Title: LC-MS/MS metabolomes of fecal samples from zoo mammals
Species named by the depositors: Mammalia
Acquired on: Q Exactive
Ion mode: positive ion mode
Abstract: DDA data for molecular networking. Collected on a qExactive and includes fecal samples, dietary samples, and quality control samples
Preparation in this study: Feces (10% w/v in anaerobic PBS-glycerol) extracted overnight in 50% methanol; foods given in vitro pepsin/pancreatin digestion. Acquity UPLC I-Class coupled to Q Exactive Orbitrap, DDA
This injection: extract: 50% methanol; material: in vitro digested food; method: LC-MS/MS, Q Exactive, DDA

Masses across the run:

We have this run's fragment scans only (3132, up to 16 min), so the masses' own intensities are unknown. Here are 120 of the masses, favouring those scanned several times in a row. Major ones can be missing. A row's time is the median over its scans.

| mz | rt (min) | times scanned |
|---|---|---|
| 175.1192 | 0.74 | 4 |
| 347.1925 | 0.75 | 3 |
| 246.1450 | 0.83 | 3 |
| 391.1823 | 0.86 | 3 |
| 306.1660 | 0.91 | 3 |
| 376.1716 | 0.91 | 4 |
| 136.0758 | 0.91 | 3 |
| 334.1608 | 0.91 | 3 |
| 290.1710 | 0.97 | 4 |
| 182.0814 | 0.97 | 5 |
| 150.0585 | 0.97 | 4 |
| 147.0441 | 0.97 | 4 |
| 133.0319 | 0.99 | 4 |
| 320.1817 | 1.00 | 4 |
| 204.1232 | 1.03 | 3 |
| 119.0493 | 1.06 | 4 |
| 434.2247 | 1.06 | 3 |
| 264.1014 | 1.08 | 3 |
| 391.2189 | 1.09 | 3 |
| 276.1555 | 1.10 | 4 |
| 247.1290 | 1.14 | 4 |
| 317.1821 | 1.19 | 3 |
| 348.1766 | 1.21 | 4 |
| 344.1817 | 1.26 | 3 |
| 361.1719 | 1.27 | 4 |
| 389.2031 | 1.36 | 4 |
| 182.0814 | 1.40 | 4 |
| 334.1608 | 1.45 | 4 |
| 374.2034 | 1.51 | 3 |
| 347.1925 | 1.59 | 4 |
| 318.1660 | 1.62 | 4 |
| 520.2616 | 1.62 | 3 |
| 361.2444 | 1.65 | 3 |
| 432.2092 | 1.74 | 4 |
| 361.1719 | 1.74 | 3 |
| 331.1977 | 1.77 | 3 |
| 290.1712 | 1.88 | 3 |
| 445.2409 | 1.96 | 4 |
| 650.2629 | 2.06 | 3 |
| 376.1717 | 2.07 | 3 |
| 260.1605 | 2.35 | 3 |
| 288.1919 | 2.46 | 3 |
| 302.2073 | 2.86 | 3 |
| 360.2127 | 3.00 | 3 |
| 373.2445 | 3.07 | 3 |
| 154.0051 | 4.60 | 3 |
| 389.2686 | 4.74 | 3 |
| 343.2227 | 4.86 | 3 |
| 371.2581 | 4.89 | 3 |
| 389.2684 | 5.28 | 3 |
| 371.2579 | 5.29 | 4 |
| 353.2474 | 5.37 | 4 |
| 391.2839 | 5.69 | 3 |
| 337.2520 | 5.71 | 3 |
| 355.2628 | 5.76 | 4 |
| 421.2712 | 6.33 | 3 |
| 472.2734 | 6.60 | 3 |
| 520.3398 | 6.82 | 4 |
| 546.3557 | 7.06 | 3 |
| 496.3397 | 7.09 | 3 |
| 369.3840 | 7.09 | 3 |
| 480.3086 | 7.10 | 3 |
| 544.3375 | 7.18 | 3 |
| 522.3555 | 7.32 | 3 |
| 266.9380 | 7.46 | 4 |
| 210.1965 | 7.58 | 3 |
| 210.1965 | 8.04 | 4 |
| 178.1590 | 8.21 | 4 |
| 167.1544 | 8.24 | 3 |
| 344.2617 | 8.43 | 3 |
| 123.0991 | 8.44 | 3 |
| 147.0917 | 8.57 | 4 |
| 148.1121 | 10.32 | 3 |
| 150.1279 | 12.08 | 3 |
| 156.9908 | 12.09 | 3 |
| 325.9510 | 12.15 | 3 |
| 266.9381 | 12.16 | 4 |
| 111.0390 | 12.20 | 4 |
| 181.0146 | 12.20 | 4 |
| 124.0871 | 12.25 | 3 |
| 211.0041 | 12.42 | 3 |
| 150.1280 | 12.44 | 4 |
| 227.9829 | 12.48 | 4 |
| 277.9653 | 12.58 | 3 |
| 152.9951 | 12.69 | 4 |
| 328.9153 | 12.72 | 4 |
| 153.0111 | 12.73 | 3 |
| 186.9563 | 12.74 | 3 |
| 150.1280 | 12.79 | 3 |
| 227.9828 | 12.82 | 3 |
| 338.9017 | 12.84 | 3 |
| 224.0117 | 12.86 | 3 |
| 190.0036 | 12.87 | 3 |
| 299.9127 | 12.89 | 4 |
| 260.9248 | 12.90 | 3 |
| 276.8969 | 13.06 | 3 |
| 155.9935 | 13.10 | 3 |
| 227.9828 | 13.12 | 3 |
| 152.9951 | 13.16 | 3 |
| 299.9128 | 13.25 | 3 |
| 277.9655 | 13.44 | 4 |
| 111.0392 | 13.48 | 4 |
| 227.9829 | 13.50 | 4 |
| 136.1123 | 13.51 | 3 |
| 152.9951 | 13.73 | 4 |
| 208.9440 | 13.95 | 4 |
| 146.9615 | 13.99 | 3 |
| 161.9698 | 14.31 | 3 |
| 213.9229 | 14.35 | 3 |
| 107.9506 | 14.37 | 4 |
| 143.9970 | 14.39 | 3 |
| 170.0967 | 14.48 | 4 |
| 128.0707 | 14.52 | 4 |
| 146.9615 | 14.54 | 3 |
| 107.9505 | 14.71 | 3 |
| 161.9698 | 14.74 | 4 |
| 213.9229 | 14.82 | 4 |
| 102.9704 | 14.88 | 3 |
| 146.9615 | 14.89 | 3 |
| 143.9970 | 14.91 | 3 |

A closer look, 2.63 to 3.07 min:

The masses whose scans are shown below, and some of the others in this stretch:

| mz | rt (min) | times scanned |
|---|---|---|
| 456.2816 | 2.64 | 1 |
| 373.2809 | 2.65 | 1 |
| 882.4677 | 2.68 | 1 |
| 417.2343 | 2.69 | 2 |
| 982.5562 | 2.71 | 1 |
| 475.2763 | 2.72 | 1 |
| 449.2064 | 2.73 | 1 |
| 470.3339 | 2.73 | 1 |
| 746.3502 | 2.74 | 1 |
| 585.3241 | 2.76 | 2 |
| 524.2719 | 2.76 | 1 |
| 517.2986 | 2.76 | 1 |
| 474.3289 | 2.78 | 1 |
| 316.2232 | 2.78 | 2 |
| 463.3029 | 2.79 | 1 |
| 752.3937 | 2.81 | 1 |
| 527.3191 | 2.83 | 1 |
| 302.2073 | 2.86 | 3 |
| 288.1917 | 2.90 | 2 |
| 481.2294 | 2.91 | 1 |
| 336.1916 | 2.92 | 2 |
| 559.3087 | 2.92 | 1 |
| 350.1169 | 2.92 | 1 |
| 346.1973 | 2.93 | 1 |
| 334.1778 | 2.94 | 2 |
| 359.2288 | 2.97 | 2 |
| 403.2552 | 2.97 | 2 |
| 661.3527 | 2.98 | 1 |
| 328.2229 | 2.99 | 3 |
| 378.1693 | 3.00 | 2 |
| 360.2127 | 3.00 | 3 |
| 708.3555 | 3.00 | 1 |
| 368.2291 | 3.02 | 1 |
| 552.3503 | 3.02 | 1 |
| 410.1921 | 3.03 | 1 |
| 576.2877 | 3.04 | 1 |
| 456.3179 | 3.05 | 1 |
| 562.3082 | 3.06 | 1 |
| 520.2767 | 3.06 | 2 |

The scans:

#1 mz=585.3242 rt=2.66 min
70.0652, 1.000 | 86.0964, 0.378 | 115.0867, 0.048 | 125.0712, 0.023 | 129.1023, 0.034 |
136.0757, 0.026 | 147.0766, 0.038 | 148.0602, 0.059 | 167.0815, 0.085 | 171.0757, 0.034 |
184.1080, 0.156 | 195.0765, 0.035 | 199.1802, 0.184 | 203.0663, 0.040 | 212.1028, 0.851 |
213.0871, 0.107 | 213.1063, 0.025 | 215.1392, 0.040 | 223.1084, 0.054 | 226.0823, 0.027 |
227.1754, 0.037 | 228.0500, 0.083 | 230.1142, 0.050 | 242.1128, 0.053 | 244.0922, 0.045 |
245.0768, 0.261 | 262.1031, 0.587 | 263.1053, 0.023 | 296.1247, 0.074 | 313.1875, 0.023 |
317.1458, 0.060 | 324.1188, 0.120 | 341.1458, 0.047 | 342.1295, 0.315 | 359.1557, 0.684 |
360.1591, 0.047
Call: C26H45N6O9+; most likely C26H44N6O9 as [M+H]+. No structure assigned. Confidence 1.00. Likely class: Polypeptides.
Peaks: 359.1557 C14H23N4O7+ | 342.1295 C14H20N3O7+ | 341.1458 C14H21N4O6+ | 324.1188 C14H18N3O6+ | 317.1458 C12H21N4O6+ | 296.1247 C13H18N3O5+ | 262.1031 C9H16N3O6+ | 245.0768 C9H13N2O6+ | 244.0922 C9H14N3O5+ | 242.1128 C10H16N3O4+ | 230.1142 C9H16N3O4+ | 228.0500 C9H10NO6+ | 223.1084 C11H15N2O3+ | 215.1392 C10H19N2O3+ | 213.0871 C9H13N2O4+ | 212.1028 C9H14N3O3+ | 199.1802 C11H23N2O+ | 184.1080 C8H14N3O2+ | 167.0815 C8H11N2O2+ | 148.0602 C5H10NO4+ | 115.0867 C5H11N2O+ | 86.0964 C5H12N+ | 70.0652 C4H8N+

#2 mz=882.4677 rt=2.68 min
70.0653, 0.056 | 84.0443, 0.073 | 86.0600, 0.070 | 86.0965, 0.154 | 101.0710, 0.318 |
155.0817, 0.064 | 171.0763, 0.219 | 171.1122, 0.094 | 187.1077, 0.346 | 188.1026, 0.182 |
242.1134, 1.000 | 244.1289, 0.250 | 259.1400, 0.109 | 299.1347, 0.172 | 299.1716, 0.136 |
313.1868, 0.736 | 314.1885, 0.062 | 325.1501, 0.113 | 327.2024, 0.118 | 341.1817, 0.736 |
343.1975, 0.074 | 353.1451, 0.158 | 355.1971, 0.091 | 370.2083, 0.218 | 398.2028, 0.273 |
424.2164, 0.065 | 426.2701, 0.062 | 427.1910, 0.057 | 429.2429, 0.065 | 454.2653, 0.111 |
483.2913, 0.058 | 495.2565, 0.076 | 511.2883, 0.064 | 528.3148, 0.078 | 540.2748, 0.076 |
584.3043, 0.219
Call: Small ions: 171.0763 C7H11N2O3+, 155.0817 C7H11N2O2+, 101.0710 C4H9N2O+, 86.0965 C5H12N+, 86.0600 C4H8NO+, 84.0443 C4H6NO+, 70.0653 C4H8N+. Often a marker: 86.0965 (leucine or isoleucine immonium); isomers are possible. No formula scored well. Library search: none.

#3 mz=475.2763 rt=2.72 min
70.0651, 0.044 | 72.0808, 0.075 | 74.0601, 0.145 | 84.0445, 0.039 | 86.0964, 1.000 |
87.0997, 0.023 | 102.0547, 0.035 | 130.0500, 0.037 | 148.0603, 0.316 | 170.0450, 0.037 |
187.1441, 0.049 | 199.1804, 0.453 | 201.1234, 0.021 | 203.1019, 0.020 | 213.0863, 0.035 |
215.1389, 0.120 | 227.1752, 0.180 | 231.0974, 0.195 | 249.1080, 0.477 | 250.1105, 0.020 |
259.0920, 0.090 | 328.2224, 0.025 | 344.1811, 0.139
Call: C21H39N4O8+; most likely C21H38N4O8 as [M+H]+. No structure assigned. Confidence 1.00.
Candidates for C21H38N4O8 [M+H]+, with the chance of each: CCC(C)C(N)C(=O)NC(CC(C)C)C(=O)NC(C(=O)NC(CCC(=O)O)C(=O)O)C(C)O (0.14) | CCC(C)C(N)C(=O)NC(C(=O)NC(C(=O)NC(CCC(=O)O)C(=O)O)C(C)O)C(C)CC (in silico) (0.08) | CCC(C)C(NC(=O)C(N)CC(C)C)C(=O)NC(C(=O)NC(CCC(=O)O)C(=O)O)C(C)O (in silico) (0.03) | not listed (0.75)
Peaks: 344.1811 C15H26N3O6+ | 259.0920 C10H15N2O6+ | 249.1080 C9H17N2O6+ | 231.0974 C9H15N2O5+ | 227.1752 C12H23N2O2+ | 215.1389 C10H19N2O3+ | 199.1804 C11H23N2O+ | 187.1441 C9H19N2O2+ | 148.0603 C5H10NO4+ | 86.0964 C5H12N+ | 74.0601 C3H8NO+ | 72.0808 C4H10N+ | 70.0651 C4H8N+

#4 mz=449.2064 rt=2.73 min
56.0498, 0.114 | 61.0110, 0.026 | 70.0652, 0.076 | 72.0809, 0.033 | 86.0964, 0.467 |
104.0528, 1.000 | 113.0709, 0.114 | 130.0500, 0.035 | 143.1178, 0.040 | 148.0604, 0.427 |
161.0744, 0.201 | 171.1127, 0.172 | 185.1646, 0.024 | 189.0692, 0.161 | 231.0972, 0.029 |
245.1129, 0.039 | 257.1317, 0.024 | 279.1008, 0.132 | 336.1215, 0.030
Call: C18H33N4O7S+; most likely C18H32N4O7S as [M+H]+. No structure assigned. Confidence 0.99. Likely class: Polypeptides.
Peaks: 279.1008 C10H19N2O5S+ | 171.1127 C8H15N2O2+ | 161.0744 C6H13N2OS+ | 148.0604 C5H10NO4+ | 113.0709 C5H9N2O+ | 104.0528 C4H10NS+ | 86.0964 C5H12N+ | 70.0652 C4H8N+ | 56.0498 C3H6N+

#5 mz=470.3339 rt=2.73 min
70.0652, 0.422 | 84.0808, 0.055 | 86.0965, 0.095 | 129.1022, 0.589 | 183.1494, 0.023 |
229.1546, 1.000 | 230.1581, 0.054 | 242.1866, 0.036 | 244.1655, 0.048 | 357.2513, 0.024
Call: The ion is C23H44N5O5+. Confidence 1.00.
Peaks: 244.1655 C11H22N3O3+ | 229.1546 C11H21N2O3+ | 129.1022 C6H13N2O+ | 86.0965 C5H12N+ | 84.0808 C5H10N+ | 70.0652 C4H8N+

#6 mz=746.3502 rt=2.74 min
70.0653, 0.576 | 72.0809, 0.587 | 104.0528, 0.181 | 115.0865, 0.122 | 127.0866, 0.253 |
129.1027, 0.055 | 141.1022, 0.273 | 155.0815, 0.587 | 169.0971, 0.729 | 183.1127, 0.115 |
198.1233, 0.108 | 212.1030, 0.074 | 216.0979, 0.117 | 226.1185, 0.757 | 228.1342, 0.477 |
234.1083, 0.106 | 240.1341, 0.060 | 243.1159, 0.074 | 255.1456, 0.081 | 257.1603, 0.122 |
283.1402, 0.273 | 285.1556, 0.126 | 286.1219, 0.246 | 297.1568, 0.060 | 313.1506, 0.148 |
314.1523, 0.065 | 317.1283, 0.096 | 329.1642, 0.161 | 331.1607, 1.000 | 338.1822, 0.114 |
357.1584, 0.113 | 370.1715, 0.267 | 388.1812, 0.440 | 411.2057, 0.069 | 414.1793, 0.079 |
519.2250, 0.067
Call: Small ions: 169.0971 C8H13N2O2+, 155.0815 C7H11N2O2+, 141.1022 C7H13N2O+, 129.1027 C6H13N2O+, 127.0866 C6H11N2O+, 115.0865 C5H11N2O+, 72.0809 C4H10N+, 70.0653 C4H8N+. Often a marker: 70.0653 (proline immonium); isomers are possible. Tentative formulas, best first: C29H56N5O15S+, score 0.18. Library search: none.

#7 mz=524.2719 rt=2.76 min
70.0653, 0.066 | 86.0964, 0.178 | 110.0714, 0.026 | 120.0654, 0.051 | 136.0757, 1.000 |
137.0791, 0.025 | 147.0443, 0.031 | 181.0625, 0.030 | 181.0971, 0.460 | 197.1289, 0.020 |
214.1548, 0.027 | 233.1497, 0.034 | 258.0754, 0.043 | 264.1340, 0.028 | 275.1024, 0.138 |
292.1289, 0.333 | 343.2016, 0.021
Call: C24H38N5O8+; most likely C24H37N5O8 as [M+H]+. No structure assigned. Confidence 0.76.
Candidates for C24H37N5O8 [M+H]+, with the chance of each: CC(C)CC(NC(=O)C(C)NC(=O)CNC(=O)C(N)Cc1ccc(O)cc1)C(=O)NC(C(=O)O)C(C)O (0.04) | CCC(C)C(NC(=O)C(NC(=O)C(CCC(N)=O)NC(=O)C(N)Cc1ccc(O)cc1)C(C)O)C(=O)O (in silico) (0.04) | CC(C)CC(NC(=O)C(NC(=O)C(CCC(N)=O)NC(=O)C(N)Cc1ccc(O)cc1)C(C)O)C(=O)O (in silico) (0.03) | not listed (0.89)
Peaks: 292.1289 C14H18N3O4+ | 275.1024 C14H15N2O4+ | 258.0754 C14H12NO4+ | 181.0971 C9H13N2O2+ | 136.0757 C8H10NO+ | 120.0654 C4H10NO3+ | 86.0964 C5H12N+ | 70.0653 C4H8N+

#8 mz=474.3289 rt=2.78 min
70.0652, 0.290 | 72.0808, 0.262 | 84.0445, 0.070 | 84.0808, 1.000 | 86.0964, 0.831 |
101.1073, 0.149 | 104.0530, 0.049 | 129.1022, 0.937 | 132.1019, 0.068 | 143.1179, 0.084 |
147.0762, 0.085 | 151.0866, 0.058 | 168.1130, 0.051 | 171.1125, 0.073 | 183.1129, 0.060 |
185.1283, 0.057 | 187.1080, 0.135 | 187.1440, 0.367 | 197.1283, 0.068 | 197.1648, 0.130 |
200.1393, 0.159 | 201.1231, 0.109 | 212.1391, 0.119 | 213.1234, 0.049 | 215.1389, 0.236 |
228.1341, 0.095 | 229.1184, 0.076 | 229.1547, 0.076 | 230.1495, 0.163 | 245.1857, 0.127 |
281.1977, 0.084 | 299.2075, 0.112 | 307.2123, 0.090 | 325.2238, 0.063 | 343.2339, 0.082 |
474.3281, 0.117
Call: C22H44N5O6+; most likely C22H43N5O6 as [M+H]+. No structure assigned. Confidence 0.93.
Peaks: 474.3281 precursor | 343.2339 C16H31N4O4+ | 325.2238 C16H29N4O3+ | 307.2123 C15H31O6+ | 299.2075 C14H27N4O3+ | 281.1977 C14H25N4O2+ | 245.1857 C12H25N2O3+ | 230.1495 C10H20N3O3+ | 229.1547 C11H21N2O3+ | 229.1184 C10H17N2O4+ | 228.1341 C10H18N3O3+ | 215.1389 C10H19N2O3+ | 213.1234 C10H17N2O3+ | 212.1391 C10H18N3O2+ | 201.1231 C9H17N2O3+ | 200.1393 C9H18N3O2+ | 197.1648 C11H21N2O+ | 197.1283 C10H17N2O2+ | 187.1440 C9H19N2O2+ | 187.1080 C8H15N2O3+ | 185.1283 C9H17N2O2+ | 183.1129 C9H15N2O2+ | 171.1125 C8H15N2O2+ | 168.1130 C8H14N3O+ | 151.0866 C8H11N2O+ | 147.0762 C5H11N2O3+ | 143.1179 C7H15N2O+ | 132.1019 C6H14NO2+ | 129.1022 C6H13N2O+ | 101.1073 C5H13N2+ | 86.0964 C5H12N+ | 84.0808 C5H10N+ | 84.0445 C4H6NO+ | 72.0808 C4H10N+ | 70.0652 C4H8N+

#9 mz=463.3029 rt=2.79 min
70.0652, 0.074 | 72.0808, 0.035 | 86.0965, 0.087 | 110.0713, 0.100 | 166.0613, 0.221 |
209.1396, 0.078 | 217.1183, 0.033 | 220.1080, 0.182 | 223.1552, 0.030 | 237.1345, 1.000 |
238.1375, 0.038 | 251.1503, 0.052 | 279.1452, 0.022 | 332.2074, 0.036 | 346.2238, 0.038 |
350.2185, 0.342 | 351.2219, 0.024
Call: Best ion formula, uncertain: C23H39N6O4+. Confidence 0.65.
Candidates for C23H38N6O4 [M+H]+, with the chance of each: CCC(C)C1NC(=O)C(C(C)C)NC(=O)C(Cc2cnc[nH]2)NC(=O)C(C(C)C)N(C)C1=O (in silico) (0.07) | CCC(C)C1NC(=O)C(Cc2cnc[nH]2)NC(=O)C(C(C)C)NC(=O)C(C(C)CC)NC1=O (in silico) (0.03) | not listed (0.90)
Peaks: 350.2185 C17H28N5O3+ | 251.1503 C12H19N4O2+ | 237.1345 C11H17N4O2+ | 220.1080 C11H14N3O2+ | 209.1396 C10H17N4O+ | 166.0613 C7H8N3O2+ | 110.0713 C5H8N3+ | 86.0965 C5H12N+ | 70.0652 C4H8N+

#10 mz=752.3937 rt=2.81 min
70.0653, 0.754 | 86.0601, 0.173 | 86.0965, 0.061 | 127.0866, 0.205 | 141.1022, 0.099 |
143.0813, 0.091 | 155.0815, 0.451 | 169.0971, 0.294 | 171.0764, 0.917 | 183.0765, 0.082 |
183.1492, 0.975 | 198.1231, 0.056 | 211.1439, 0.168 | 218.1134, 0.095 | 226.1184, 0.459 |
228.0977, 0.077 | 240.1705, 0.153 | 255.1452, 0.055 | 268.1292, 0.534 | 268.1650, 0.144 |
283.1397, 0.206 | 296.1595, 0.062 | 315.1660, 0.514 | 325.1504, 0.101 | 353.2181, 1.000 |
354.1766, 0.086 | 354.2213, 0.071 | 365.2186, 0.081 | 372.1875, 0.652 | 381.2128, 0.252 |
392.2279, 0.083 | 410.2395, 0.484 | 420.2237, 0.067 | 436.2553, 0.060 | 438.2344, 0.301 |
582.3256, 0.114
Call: Small ions: 171.0764 C7H11N2O3+, 169.0971 C8H13N2O2+, 155.0815 C7H11N2O2+, 143.0813 C6H11N2O2+, 141.1022 C7H13N2O+, 127.0866 C6H11N2O+, 86.0965 C5H12N+, 86.0601 C4H8NO+, 70.0653 C4H8N+. Often a marker: 70.0653 (proline immonium); isomers are possible. No formula scored well. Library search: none.

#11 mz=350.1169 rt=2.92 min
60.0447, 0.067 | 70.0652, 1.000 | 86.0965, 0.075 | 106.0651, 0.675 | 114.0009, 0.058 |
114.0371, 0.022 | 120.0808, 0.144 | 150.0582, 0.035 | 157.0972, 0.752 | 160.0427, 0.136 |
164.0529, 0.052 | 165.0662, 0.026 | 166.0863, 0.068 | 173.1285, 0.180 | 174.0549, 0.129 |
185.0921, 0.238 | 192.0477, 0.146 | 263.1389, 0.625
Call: [M+H]+ of C16H19N3O4S; probably Ampicillin, CC1(C)SC2C(NC(=O)C(N)c3ccccc3)C(=O)N2C1C(=O)O or a near isomer. Confidence 0.86.
Candidates for C16H19N3O4S [M+H]+, with the chance of each: Ampicillin, CC1(C)SC2C(NC(=O)C(N)c3ccccc3)C(=O)N2C1C(=O)O (0.46) | CC1(C)SC(=O)C(NC(=O)C(N)c2ccccc2)=CNC1C(=O)O (0.06) | not listed (0.48)
Peaks: 263.1389 C14H19N2O3+ (loss of C2HNOS) | 192.0477 C10H10NOS+ | 185.0921 C8H13N2O3+ | 174.0549 C10H8NO2+ | 166.0863 C9H12NO2+ | 164.0529 C9H10NS+ | 160.0427 C6H10NO2S+ | 157.0972 C7H13N2O2+ | 120.0808 C8H10N+ | 114.0009 C4H4NOS+ | 106.0651 C7H8N+ | 86.0965 C5H12N+ | 70.0652 C4H8N+ | 60.0447 C2H6NO+

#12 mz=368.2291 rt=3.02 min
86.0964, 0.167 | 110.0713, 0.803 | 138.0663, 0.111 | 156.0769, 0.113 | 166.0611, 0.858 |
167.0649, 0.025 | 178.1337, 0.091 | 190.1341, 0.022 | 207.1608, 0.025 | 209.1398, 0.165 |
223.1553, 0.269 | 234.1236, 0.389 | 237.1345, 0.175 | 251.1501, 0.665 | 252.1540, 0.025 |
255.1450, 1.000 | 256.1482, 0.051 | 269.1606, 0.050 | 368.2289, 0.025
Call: [M+H]+ of C17H29N5O4; a weak lead is CCC(C)C(N)C(=O)NC(Cc1cnc[nH]1)C(=O)NC(C(=O)O)C(C)C or something close to it. Confidence 0.51. Likely class: Polypeptides.
Peaks: 368.2289 precursor | 269.1606 C12H21N4O3+ (loss of C5H9NO) | 255.1450 C11H19N4O3+ | 251.1501 C12H19N4O2+ | 237.1345 C11H17N4O2+ | 234.1236 C12H16N3O2+ | 223.1553 C11H19N4O+ | 209.1398 C10H17N4O+ | 178.1337 C10H16N3+ | 166.0611 C7H8N3O2+ | 156.0769 C6H10N3O2+ | 138.0663 C6H8N3O+ | 110.0713 C5H8N3+ | 86.0964 C5H12N+

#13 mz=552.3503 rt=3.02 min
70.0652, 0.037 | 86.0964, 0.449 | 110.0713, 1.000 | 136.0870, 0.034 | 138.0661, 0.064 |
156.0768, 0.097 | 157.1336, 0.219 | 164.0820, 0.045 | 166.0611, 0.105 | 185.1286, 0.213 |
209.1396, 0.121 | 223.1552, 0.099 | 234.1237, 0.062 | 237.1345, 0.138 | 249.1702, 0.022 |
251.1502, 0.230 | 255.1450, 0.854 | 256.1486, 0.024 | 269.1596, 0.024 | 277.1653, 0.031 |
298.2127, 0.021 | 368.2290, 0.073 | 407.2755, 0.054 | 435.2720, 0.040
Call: Small ions: 157.1336 C8H17N2O+, 156.0768 C6H10N3O2+, 138.0661 C6H8N3O+, 110.0713 C5H8N3+, 86.0964 C5H12N+. Often a marker: 110.0713 (histidine immonium), 86.0964 (leucine or isoleucine immonium); isomers are possible. Tentative formulas, best first: C26H46N7O6+, score 0.09. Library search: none.

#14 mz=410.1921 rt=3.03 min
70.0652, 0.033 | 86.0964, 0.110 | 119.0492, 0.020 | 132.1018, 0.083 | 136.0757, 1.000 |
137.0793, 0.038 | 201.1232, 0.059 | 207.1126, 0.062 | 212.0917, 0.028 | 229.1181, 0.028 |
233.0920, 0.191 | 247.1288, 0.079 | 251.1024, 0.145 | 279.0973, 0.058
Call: [M+H]+ of C19H27N3O7; a weak lead is Tyr-Ile-Asp, CCC(C)C(NC(=O)C(N)Cc1ccc(O)cc1)C(=O)NC(CC(=O)O)C(=O)O or something close to it. Confidence 0.52.
Peaks: 279.0973 C13H15N2O5+ | 251.1024 C12H15N2O4+ | 247.1288 C10H19N2O5+ | 233.0920 C12H13N2O3+ | 207.1126 C11H15N2O2+ | 201.1232 C9H17N2O3+ | 136.0757 C8H10NO+ | 132.1018 C6H14NO2+ | 86.0964 C5H12N+

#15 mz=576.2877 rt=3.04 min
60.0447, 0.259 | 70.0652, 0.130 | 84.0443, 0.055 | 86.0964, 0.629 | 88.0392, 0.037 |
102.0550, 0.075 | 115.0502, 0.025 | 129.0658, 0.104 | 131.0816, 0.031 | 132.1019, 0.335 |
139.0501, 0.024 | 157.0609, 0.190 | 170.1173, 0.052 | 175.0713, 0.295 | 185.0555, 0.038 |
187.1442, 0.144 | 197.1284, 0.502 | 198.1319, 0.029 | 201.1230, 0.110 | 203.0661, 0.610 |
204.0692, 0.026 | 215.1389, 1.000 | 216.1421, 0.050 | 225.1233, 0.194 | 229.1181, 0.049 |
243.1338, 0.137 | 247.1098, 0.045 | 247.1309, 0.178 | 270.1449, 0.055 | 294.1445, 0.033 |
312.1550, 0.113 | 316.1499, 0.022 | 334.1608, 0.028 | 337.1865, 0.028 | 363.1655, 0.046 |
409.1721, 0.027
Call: Small ions: 170.1173 C9H16NO2+, 157.0609 C6H9N2O3+, 132.1019 C6H14NO2+, 129.0658 C5H9N2O2+, 102.0550 C4H8NO2+, 86.0964 C5H12N+, 84.0443 C4H6NO+, 70.0652 C4H8N+, 60.0447 C2H6NO+. Often a marker: 86.0964 (leucine or isoleucine immonium); isomers are possible. No formula scored well. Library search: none.

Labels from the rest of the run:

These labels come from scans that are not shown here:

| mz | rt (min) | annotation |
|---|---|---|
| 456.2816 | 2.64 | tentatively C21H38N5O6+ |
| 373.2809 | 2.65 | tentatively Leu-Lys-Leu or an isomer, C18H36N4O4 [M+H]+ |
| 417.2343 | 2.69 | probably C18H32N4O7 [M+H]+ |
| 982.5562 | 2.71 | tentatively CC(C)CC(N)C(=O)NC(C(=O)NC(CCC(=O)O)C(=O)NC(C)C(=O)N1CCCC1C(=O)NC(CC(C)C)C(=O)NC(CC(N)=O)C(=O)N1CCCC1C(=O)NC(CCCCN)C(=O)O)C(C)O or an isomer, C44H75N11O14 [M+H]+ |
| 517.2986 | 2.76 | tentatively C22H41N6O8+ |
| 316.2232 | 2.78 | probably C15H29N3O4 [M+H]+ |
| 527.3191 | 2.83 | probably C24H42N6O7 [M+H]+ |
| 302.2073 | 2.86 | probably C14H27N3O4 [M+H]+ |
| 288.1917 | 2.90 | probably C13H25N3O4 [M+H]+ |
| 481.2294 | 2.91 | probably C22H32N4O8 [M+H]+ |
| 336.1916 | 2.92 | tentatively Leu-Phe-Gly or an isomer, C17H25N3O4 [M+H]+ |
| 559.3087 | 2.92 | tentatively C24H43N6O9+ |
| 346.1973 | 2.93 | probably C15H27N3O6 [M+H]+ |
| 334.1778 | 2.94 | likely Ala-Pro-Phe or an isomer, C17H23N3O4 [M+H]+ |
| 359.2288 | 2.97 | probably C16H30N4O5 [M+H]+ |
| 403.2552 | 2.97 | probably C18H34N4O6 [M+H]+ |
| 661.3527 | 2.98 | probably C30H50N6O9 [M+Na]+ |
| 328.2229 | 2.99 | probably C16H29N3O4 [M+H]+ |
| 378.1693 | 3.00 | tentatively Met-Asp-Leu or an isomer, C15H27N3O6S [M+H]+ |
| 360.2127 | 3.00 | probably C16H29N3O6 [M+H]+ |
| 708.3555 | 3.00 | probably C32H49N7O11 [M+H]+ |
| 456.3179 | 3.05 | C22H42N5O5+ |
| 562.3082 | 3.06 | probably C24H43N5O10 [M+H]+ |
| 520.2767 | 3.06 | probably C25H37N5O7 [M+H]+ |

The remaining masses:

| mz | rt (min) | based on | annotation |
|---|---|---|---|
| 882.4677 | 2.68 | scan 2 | unknown |
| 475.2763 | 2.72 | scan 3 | probably C21H38N4O8 [M+H]+ |
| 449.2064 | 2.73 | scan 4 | probably C18H32N4O7S [M+H]+ |
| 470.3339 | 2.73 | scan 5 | C23H44N5O5+ |
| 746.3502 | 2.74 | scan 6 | unknown |
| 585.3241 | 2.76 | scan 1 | probably C26H44N6O9 [M+H]+ |
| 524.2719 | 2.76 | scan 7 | probably C24H37N5O8 [M+H]+ |
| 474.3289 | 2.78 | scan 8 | probably C22H43N5O6 [M+H]+ |
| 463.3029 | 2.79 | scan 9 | tentatively C23H39N6O4+ |
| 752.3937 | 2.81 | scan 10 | unknown |
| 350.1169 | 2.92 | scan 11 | likely Ampicillin or an isomer, C16H19N3O4S [M+H]+ |
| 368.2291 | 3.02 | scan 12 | tentatively CCC(C)C(N)C(=O)NC(Cc1cnc[nH]1)C(=O)NC(C(=O)O)C(C)C or an isomer, C17H29N5O4 [M+H]+ |
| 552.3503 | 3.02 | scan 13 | unknown |
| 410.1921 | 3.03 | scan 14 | tentatively Tyr-Ile-Asp or an isomer, C19H27N3O7 [M+H]+ |
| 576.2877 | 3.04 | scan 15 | unknown |